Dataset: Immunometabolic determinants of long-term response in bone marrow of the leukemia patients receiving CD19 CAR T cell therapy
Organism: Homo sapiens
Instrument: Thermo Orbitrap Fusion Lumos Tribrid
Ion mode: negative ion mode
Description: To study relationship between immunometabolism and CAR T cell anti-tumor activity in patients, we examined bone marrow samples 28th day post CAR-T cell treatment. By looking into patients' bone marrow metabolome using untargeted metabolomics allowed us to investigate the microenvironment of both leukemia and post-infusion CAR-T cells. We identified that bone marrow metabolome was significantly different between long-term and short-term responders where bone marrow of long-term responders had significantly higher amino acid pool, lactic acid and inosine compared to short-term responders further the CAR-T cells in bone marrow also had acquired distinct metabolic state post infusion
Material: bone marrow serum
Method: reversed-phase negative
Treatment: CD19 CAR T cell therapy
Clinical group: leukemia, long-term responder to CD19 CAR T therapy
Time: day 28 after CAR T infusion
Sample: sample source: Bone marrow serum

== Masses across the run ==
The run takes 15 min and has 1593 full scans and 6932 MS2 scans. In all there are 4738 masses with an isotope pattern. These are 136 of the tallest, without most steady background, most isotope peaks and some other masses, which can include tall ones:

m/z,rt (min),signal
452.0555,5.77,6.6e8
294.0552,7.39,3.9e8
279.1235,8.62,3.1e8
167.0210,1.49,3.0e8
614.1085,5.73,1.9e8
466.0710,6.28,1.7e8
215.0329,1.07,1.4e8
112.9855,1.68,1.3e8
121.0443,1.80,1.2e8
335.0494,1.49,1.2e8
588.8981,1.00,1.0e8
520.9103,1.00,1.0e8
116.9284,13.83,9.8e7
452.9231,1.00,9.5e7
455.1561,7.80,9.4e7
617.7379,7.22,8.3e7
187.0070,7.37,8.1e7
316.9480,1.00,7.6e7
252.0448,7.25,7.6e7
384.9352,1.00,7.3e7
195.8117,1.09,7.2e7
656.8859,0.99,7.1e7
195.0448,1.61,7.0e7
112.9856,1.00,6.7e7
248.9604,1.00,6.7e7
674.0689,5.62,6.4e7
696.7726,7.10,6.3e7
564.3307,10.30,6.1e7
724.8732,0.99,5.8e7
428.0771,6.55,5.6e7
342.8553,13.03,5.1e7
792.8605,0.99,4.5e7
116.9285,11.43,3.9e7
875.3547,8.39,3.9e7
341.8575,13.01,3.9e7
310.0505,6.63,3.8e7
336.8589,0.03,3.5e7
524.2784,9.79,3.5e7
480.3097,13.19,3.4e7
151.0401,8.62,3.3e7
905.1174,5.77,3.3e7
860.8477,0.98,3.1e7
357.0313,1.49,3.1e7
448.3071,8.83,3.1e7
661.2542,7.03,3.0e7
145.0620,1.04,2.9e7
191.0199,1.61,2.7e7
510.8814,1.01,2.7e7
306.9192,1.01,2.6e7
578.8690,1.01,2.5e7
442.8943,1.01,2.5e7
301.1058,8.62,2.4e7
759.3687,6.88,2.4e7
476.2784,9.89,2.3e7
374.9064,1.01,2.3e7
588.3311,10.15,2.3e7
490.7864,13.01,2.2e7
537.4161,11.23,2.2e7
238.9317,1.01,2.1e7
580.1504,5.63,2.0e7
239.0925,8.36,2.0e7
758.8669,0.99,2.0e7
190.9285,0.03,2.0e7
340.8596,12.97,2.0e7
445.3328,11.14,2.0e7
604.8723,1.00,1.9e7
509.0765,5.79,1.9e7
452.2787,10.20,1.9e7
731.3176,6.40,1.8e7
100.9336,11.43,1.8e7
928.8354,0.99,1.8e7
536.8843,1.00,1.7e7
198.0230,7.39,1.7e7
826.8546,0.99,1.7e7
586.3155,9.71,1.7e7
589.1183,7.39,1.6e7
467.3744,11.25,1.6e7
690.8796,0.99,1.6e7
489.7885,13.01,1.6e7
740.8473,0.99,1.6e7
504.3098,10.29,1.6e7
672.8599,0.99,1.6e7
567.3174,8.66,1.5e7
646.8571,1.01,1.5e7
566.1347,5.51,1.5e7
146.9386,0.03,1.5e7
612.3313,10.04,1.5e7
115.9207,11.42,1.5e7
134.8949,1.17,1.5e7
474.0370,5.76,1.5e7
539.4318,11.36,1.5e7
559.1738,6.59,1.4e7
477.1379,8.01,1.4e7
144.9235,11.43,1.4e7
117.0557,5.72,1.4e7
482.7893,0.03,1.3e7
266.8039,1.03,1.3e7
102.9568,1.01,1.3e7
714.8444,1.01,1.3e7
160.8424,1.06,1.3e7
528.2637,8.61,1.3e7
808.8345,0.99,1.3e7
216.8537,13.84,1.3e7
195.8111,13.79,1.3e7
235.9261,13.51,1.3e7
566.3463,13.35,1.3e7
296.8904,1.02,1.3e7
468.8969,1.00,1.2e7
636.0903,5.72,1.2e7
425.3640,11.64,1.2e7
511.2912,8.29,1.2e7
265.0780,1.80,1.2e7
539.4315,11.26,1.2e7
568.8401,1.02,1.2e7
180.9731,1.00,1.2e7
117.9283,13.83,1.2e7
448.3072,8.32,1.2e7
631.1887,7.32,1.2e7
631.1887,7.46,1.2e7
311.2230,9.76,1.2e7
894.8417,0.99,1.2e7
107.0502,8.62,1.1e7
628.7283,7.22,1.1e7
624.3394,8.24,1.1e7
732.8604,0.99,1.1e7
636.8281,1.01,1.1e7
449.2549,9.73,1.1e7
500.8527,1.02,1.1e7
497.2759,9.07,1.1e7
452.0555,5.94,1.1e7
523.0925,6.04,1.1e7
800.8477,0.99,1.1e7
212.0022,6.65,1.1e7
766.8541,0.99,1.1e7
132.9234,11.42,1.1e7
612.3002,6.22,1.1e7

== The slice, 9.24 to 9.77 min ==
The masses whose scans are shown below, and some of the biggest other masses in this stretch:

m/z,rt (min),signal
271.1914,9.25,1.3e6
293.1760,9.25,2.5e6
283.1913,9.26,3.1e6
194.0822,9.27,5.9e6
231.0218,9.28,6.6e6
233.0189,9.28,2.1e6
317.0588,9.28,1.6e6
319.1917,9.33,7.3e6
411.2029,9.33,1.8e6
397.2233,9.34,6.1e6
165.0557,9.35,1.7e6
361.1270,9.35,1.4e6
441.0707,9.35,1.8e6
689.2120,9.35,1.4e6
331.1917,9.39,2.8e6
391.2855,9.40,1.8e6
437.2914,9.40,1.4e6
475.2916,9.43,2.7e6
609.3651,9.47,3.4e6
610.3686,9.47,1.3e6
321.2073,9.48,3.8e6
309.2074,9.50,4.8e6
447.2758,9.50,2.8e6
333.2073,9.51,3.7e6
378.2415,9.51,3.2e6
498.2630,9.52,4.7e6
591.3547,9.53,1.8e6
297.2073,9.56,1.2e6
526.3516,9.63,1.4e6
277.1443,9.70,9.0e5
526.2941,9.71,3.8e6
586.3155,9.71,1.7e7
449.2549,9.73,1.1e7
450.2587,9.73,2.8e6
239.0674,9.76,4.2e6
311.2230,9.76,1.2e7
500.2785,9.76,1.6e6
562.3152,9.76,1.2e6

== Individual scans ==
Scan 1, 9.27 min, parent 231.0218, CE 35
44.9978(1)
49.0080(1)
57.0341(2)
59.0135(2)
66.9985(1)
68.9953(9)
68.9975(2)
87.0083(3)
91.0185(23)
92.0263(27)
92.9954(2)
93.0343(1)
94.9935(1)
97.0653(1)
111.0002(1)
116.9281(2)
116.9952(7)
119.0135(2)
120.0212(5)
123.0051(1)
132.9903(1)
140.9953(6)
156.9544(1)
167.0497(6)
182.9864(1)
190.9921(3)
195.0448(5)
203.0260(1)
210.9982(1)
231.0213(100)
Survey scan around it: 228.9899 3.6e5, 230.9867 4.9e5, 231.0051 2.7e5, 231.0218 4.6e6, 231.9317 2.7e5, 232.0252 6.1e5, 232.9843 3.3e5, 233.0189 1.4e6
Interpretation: Ion C13H8ClO2-, likely [M-H]- of C13H9ClO2; structure open. (p = 0.94). Class: Benzene and substituted derivatives.
Candidates for C13H9ClO2 [M-H]-, with the chance of each: 21% 4-Chloro-4'-hydroxybenzophenone, O=C(c1ccc(O)cc1)c1ccc(Cl)cc1; 4% (2-chlorophenyl)-(4-hydroxyphenyl)methanone, O=C(c1ccc(O)cc1)c1ccccc1Cl; 4% (3-chlorophenyl)-(4-hydroxyphenyl)methanone, O=C(c1ccc(O)cc1)c1cccc(Cl)c1; 71% not listed
Assigned peaks: 44.9978: CHO2-; 59.0135: C2H3O2-; 68.9975: C3HO2-; 92.0263: C6H4O-•; 93.0343: C6H5O-; 120.0212: C7H4O2-•; 167.0497: C12H7O- (loss of CHClO); 195.0448: C13H7O2- (loss of HCl); 231.0213: precursor

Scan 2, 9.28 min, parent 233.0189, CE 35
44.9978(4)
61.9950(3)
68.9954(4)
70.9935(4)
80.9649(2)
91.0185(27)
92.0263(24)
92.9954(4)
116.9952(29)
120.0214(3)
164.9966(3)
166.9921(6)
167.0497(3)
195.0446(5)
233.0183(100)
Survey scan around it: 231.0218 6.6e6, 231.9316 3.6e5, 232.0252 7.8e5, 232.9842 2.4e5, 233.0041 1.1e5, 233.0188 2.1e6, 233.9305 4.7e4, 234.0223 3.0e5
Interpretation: Ion C13H8ClO2-, likely [M-H]- of C13H9ClO2; structure open. (p = 0.93) Class: Benzene and substituted derivatives. The selected precursor is its M+2 isotope peak.

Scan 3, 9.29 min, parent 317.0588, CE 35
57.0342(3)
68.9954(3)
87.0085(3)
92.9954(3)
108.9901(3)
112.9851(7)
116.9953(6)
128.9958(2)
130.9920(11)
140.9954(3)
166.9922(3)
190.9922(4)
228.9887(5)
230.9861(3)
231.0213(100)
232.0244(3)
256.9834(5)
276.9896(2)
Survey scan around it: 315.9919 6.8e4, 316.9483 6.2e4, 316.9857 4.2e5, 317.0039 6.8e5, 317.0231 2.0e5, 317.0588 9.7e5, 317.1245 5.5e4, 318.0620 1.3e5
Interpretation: [M-H]- of C17H15ClO4; best candidate, uncertain: Fenofibric acid, CC(C)(Oc1ccc(C(=O)c2ccc(Cl)cc2)cc1)C(=O)O. (p = 0.58) Class: Benzene and substituted derivatives. The spectrum may be mixed.
Candidates for C17H15ClO4 [M-H]-, with the chance of each: 58% Fenofibric acid, CC(C)(Oc1ccc(C(=O)c2ccc(Cl)cc2)cc1)C(=O)O; 42% not listed
Assigned peaks: 231.0213: C13H8ClO2- (loss of C4H6O2)

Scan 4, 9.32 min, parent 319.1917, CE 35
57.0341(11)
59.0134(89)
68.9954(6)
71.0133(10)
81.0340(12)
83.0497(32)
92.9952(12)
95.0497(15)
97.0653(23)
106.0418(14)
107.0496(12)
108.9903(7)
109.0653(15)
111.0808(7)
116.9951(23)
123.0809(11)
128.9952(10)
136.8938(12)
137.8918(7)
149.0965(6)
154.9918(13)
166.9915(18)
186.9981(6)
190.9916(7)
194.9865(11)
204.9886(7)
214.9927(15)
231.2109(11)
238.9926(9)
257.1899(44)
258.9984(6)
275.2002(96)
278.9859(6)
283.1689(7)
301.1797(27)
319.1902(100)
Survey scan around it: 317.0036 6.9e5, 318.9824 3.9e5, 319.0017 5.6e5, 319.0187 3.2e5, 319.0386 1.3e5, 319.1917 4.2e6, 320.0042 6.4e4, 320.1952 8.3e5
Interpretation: Ion C19H27O4-, likely [M-H]- of C19H28O4; structure open. (p = 0.95).
Assigned peaks: 57.0341: C3H5O-; 59.0134: C2H3O2-; 71.0133: C3H3O2-; 81.0340: C5H5O-; 83.0497: C5H7O-; 95.0497: C6H7O-; 97.0653: C6H9O-; 106.0418: C7H6O-•; 107.0496: C7H7O-; 109.0653: C7H9O-; 111.0808: C7H11O-; 123.0809: C8H11O-; 149.0965: C10H13O-; 231.2109: C17H27- (loss of C2O4); 257.1899: C18H25O- (loss of CH2O3); 275.2002: C18H27O2- (loss of CO2); 283.1689: C19H23O2- (loss of 2 H2O); 301.1797: C19H25O3- (loss of H2O); 319.1902: precursor

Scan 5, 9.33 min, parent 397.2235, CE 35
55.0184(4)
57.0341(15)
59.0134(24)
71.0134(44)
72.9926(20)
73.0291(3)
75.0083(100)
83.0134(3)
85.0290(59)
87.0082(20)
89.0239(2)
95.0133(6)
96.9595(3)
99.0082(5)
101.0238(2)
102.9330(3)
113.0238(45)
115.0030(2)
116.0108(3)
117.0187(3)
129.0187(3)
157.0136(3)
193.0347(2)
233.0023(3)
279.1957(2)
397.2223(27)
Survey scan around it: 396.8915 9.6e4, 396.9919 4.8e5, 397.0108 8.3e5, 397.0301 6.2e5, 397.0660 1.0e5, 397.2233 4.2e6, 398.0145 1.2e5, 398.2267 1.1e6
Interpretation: Ion C21H33O7-, likely [M-H]- of C21H34O7; structure open. (p = 0.96).
Assigned peaks: 55.0184: C3H3O-; 57.0341: C3H5O-; 59.0134: C2H3O2-; 71.0134: C3H3O2-; 72.9926: C2HO3-; 75.0083: C2H3O3-; 85.0290: C4H5O2-; 87.0082: C3H3O3-; 95.0133: C5H3O2-; 99.0082: C4H3O3-; 113.0238: C5H5O3-; 397.2223: precursor

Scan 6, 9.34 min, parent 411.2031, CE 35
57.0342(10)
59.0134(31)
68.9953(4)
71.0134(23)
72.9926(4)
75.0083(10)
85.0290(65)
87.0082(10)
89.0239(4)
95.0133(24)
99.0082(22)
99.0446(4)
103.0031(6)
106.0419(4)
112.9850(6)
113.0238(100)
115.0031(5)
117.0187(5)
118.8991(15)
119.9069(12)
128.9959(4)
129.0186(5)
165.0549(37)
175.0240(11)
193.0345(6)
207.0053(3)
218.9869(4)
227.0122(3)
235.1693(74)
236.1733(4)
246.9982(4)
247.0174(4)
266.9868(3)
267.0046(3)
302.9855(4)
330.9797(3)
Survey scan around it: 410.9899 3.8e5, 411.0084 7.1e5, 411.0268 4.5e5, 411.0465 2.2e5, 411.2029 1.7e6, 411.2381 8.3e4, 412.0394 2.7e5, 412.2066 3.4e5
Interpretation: Ion C21H31O8-, likely [M-H]- of C21H32O8; structure open. (p = 0.96).
Candidates for C21H32O8 [M-H]-, with the chance of each: 12% CC(C)=CCCC(C)=CCCC(C)=CC(=O)OC1OC(C(=O)O)C(O)C(O)C1O (in silico); 88% not listed
Assigned peaks: 57.0342: C3H5O-; 59.0134: C2H3O2-; 71.0134: C3H3O2-; 72.9926: C2HO3-; 75.0083: C2H3O3-; 85.0290: C4H5O2-; 87.0082: C3H3O3-; 95.0133: C5H3O2-; 99.0082: C4H3O3-; 99.0446: C5H7O2-; 103.0031: C3H3O4-; 113.0238: C5H5O3-; 115.0031: C4H3O4-; 117.0187: C4H5O4-; 129.0186: C5H5O4-; 165.0549: C9H9O3-; 175.0240: C6H7O6-; 193.0345: C6H9O7-; 235.1693: C15H23O2-

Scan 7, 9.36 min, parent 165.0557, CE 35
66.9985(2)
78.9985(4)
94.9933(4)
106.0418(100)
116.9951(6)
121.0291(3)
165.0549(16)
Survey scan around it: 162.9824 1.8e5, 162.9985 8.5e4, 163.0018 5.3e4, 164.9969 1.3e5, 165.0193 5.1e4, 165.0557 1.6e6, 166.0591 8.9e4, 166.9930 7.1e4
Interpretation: The ion is C9H9O3-. (p = 0.98).
Assigned peaks: 106.0418: C7H6O-•; 165.0549: precursor

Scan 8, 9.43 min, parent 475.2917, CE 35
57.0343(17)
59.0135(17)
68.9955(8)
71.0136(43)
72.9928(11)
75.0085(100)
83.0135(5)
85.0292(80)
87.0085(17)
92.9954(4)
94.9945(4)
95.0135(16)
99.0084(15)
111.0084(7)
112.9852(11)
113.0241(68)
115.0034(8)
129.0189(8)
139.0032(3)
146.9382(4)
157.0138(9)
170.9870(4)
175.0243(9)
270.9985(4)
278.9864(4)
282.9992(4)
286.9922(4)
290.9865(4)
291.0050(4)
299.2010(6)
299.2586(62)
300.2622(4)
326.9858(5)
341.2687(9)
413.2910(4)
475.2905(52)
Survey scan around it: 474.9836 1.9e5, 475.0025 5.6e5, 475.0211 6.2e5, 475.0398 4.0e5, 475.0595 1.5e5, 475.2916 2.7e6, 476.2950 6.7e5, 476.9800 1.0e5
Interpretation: The ion is C24H43O9-. (p = 0.98).
Assigned peaks: 57.0343: C3H5O-; 59.0135: C2H3O2-; 71.0136: C3H3O2-; 72.9928: C2HO3-; 75.0085: C2H3O3-; 83.0135: C4H3O2-; 85.0292: C4H5O2-; 87.0085: C3H3O3-; 95.0135: C5H3O2-; 99.0084: C4H3O3-; 111.0084: C5H3O3-; 113.0241: C5H5O3-; 115.0034: C4H3O4-; 129.0189: C5H5O4-; 157.0138: C6H5O5-; 175.0243: C6H7O6-; 341.2687: C20H37O4-; 475.2905: precursor

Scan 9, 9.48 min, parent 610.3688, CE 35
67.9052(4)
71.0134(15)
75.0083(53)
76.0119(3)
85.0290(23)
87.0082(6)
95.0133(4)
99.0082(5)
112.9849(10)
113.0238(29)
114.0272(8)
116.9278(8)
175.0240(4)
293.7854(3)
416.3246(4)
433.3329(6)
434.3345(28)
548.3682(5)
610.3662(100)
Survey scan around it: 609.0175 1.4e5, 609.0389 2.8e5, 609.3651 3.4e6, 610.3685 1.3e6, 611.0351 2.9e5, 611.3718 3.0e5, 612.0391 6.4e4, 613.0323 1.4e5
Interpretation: Ion C33H53O10-, likely [M-H]- of C33H54O10; structure open. (p = 0.81) Class: Steroids and steroid derivatives. The selected precursor is its M+1 isotope peak.

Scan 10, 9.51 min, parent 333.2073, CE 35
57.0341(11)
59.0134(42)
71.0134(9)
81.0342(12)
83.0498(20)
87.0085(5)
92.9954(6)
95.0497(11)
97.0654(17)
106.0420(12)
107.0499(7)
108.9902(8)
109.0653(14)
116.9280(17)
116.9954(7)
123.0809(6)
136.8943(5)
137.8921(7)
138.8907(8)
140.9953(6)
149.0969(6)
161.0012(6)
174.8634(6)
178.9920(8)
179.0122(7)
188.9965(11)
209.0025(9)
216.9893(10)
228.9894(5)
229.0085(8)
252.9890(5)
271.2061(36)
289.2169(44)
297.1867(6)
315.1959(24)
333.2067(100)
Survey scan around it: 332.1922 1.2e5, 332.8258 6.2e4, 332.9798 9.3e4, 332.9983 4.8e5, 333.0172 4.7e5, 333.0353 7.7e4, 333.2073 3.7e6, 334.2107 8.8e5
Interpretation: The ion is C20H29O4-.

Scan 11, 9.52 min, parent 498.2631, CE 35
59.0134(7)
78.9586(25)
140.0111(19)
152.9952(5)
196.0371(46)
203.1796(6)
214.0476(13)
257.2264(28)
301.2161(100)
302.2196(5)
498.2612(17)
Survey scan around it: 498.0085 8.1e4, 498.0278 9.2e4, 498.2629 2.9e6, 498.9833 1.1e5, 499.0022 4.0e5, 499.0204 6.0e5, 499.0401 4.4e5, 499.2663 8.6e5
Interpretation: Level 3: LPE 20:5 | C25H42NO7P | [M-H]-. The chain is known only by its carbons and double bonds.
Assigned peaks: 59.0134: C2H3O2-; 78.9586: O3P-; 140.0111: C2H7NO4P-; 152.9952: C3H6O5P-; 196.0371: C5H11NO5P-; 203.1796: C15H23-; 214.0476: C5H13NO6P-; 257.2264: C19H29-; 301.2161: C20H29O2-; 498.2612: precursor

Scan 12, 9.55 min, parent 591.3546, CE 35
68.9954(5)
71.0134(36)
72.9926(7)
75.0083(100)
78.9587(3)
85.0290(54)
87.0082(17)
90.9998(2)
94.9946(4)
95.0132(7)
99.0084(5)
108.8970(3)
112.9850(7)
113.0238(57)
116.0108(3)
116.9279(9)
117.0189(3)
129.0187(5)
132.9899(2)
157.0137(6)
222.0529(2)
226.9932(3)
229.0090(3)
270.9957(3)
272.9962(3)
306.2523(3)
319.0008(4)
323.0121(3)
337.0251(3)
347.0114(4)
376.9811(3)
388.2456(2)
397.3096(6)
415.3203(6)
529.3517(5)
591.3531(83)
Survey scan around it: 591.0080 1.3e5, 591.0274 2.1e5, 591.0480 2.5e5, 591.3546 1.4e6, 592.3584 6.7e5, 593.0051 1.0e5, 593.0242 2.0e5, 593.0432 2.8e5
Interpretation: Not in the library, but it fragments like Olean-12-en-28-oic acid, 3-(beta-D-glucopyranuronosyloxy)-23-hydroxy-, (3beta,5xi,9xi,18xi)- (CC1(C)CCC2(C(=O)O)CCC3(C)C(=CCC4C5(C)CCC(OC6OC(C(=O)O)C(O)C(O)C6O)C(C)(CO)C5CCC43C)C2C1) offset by -56.0262 = -C3H4O. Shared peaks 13, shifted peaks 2. That gives C33H52O9 ([M-H]-). The formula is firmer than the structure.
Assigned peaks: 71.0134: C3H3O2-; 72.9926: C2HO3-; 75.0083: C2H3O3-; 85.0290: C4H5O2-; 87.0082: C3H3O3-; 95.0132: C5H3O2-; 99.0084: C4H3O3-; 113.0238: C5H5O3-; 117.0189: C4H5O4-; 129.0187: C5H5O4-; 157.0137: C6H5O5-; 397.3096: C27H41O2-; 415.3203: C27H43O3-; 591.3531: precursor

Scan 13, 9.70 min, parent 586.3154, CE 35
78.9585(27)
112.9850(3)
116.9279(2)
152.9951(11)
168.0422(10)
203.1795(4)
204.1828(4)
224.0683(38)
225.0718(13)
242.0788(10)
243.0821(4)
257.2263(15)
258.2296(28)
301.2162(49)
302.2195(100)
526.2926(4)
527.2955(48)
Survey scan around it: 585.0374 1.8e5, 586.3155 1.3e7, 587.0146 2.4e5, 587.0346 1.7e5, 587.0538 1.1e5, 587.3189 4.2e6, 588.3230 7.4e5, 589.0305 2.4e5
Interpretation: Level 3: LPC 20:5 | C28H48NO7P | [M+HCOO]-.
Assigned peaks: 78.9585: O3P-; 152.9951: C3H6O5P-; 168.0422: C4H11NO4P-; 203.1795: C15H23-; 224.0683: C7H15NO5P-; 242.0788: C7H17NO6P-; 257.2263: C19H29-; 301.2162: C20H29O2-; 526.2926: C27H45NO7P- (loss of C2H4O2)

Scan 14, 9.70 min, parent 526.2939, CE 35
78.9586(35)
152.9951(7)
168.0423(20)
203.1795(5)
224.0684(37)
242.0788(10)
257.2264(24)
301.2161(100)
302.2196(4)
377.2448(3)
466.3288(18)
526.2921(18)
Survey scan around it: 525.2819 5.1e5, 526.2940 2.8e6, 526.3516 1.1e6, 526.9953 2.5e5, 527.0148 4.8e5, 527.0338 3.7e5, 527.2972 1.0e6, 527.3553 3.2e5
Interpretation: The ion is C27H45NO7P-. (p = 0.99). Class: Glycerophospholipids.
Assigned peaks: 78.9586: O3P-; 152.9951: C3H6O5P-; 168.0423: C4H11NO4P-; 203.1795: C15H23-; 224.0684: C7H15NO5P-; 242.0788: C7H17NO6P-; 257.2264: C19H29-; 301.2161: C20H29O2-; 526.2921: precursor

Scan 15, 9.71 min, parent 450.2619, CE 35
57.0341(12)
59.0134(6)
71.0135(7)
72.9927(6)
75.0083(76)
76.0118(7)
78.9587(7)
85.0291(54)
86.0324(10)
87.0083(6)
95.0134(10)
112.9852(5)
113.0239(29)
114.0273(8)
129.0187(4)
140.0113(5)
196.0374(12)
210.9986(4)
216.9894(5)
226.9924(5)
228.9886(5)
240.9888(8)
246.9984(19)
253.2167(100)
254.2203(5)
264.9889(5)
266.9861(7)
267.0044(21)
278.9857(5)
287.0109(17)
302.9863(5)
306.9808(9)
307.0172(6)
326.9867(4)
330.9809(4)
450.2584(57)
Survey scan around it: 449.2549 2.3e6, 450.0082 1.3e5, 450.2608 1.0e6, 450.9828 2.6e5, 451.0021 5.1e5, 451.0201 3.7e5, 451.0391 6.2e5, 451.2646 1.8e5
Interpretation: Lipid: LPE 16:1 (C21H42NO7P, [M-H]-). Double-bond position and branching are not determined.
Assigned peaks: 57.0341: C3H5O-; 59.0134: C2H3O2-; 71.0135: C3H3O2-; 72.9927: C2HO3-; 75.0083: C2H3O3-; 78.9587: O3P-; 85.0291: C4H5O2-; 87.0083: C3H3O3-; 95.0134: C5H3O2-; 113.0239: C5H5O3-; 129.0187: C5H5O4-; 140.0113: C2H7NO4P-; 196.0374: C5H11NO5P-; 216.9894: C7H6O6P-; 253.2167: C16H29O2-; 450.2584: precursor

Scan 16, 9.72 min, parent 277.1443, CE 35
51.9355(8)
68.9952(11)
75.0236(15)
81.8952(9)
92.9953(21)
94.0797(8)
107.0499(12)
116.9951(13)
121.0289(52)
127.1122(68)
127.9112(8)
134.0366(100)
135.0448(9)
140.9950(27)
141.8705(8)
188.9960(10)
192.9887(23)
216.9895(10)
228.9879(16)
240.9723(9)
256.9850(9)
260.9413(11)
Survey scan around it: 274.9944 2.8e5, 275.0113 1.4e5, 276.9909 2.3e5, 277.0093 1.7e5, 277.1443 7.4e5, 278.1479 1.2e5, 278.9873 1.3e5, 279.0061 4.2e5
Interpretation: Ion C16H21O4-, likely [M-H]- of C16H22O4; structure open. (p = 0.96). Class: Benzene and substituted derivatives.
Candidates for C16H22O4 [M-H]-, with the chance of each: 29% Octyl hydrogen phthalate, CCCCCCCCOC(=O)c1ccccc1C(=O)O; 16% MEHP, CCCCC(CC)COC(=O)c1ccccc1C(=O)O; 55% not listed
Assigned peaks: 107.0499: C7H7O-; 121.0289: C7H5O2-; 127.1122: C8H15O-; 134.0366: C8H6O2-•; 135.0448: C8H7O2-

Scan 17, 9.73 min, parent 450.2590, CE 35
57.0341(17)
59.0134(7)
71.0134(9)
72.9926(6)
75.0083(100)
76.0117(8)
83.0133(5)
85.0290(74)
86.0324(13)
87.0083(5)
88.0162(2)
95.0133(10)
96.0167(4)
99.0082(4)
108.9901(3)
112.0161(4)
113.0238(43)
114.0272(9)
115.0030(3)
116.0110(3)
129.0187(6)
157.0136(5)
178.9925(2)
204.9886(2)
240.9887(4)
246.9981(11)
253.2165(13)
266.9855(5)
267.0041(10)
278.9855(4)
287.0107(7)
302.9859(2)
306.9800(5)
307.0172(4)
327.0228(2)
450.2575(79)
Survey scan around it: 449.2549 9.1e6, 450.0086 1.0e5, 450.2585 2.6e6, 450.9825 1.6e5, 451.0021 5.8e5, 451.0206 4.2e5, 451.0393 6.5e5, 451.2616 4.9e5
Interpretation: Ion C25H37O7-, likely [M-H]- of C25H38O7; structure open. The selected precursor is its M+1 isotope peak. (p = 0.83)

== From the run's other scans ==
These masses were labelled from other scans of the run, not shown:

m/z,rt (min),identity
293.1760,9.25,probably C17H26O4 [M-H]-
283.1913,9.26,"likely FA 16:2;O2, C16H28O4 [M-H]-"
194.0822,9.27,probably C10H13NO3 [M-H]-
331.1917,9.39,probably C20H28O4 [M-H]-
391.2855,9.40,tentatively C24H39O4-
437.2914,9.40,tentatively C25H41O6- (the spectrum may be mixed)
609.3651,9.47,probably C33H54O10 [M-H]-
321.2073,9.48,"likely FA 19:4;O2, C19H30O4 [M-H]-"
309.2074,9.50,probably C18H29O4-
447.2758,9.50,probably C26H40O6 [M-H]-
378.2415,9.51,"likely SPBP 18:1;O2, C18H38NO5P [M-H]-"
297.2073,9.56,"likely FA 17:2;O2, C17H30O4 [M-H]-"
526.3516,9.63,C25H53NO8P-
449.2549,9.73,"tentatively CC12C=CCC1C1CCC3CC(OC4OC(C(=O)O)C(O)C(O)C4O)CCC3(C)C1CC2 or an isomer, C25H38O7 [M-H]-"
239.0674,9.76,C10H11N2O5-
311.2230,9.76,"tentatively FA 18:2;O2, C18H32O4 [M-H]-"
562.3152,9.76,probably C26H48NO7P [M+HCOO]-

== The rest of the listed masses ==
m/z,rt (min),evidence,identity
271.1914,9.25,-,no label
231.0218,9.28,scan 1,probably C13H9ClO2 [M-H]-
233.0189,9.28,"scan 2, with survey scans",probably an isotope peak of 231.0218
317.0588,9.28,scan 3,"tentatively Fenofibric acid, C17H15ClO4 [M-H]- (the spectrum may be mixed)"
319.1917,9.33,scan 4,probably C19H28O4 [M-H]-
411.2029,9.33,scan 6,probably C21H32O8 [M-H]-
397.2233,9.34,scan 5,probably C21H34O7 [M-H]-
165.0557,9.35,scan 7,C9H9O3-
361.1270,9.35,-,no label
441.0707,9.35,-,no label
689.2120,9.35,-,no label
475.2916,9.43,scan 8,C24H43O9-
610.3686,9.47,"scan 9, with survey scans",probably an isotope peak of 609.3651
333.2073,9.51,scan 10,probably C20H29O4-
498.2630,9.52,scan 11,"LPE 20:5, C25H42NO7P [M-H]-"
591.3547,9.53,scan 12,probably C33H52O9 [M-H]-
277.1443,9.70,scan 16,probably C16H22O4 [M-H]-
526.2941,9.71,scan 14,C27H45NO7P-
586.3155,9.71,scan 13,"LPC 20:5, C28H48NO7P [M+HCOO]-"
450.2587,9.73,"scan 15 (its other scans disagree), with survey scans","probably an isotope peak of 449.2549, and not the ion that its scan alone suggests"
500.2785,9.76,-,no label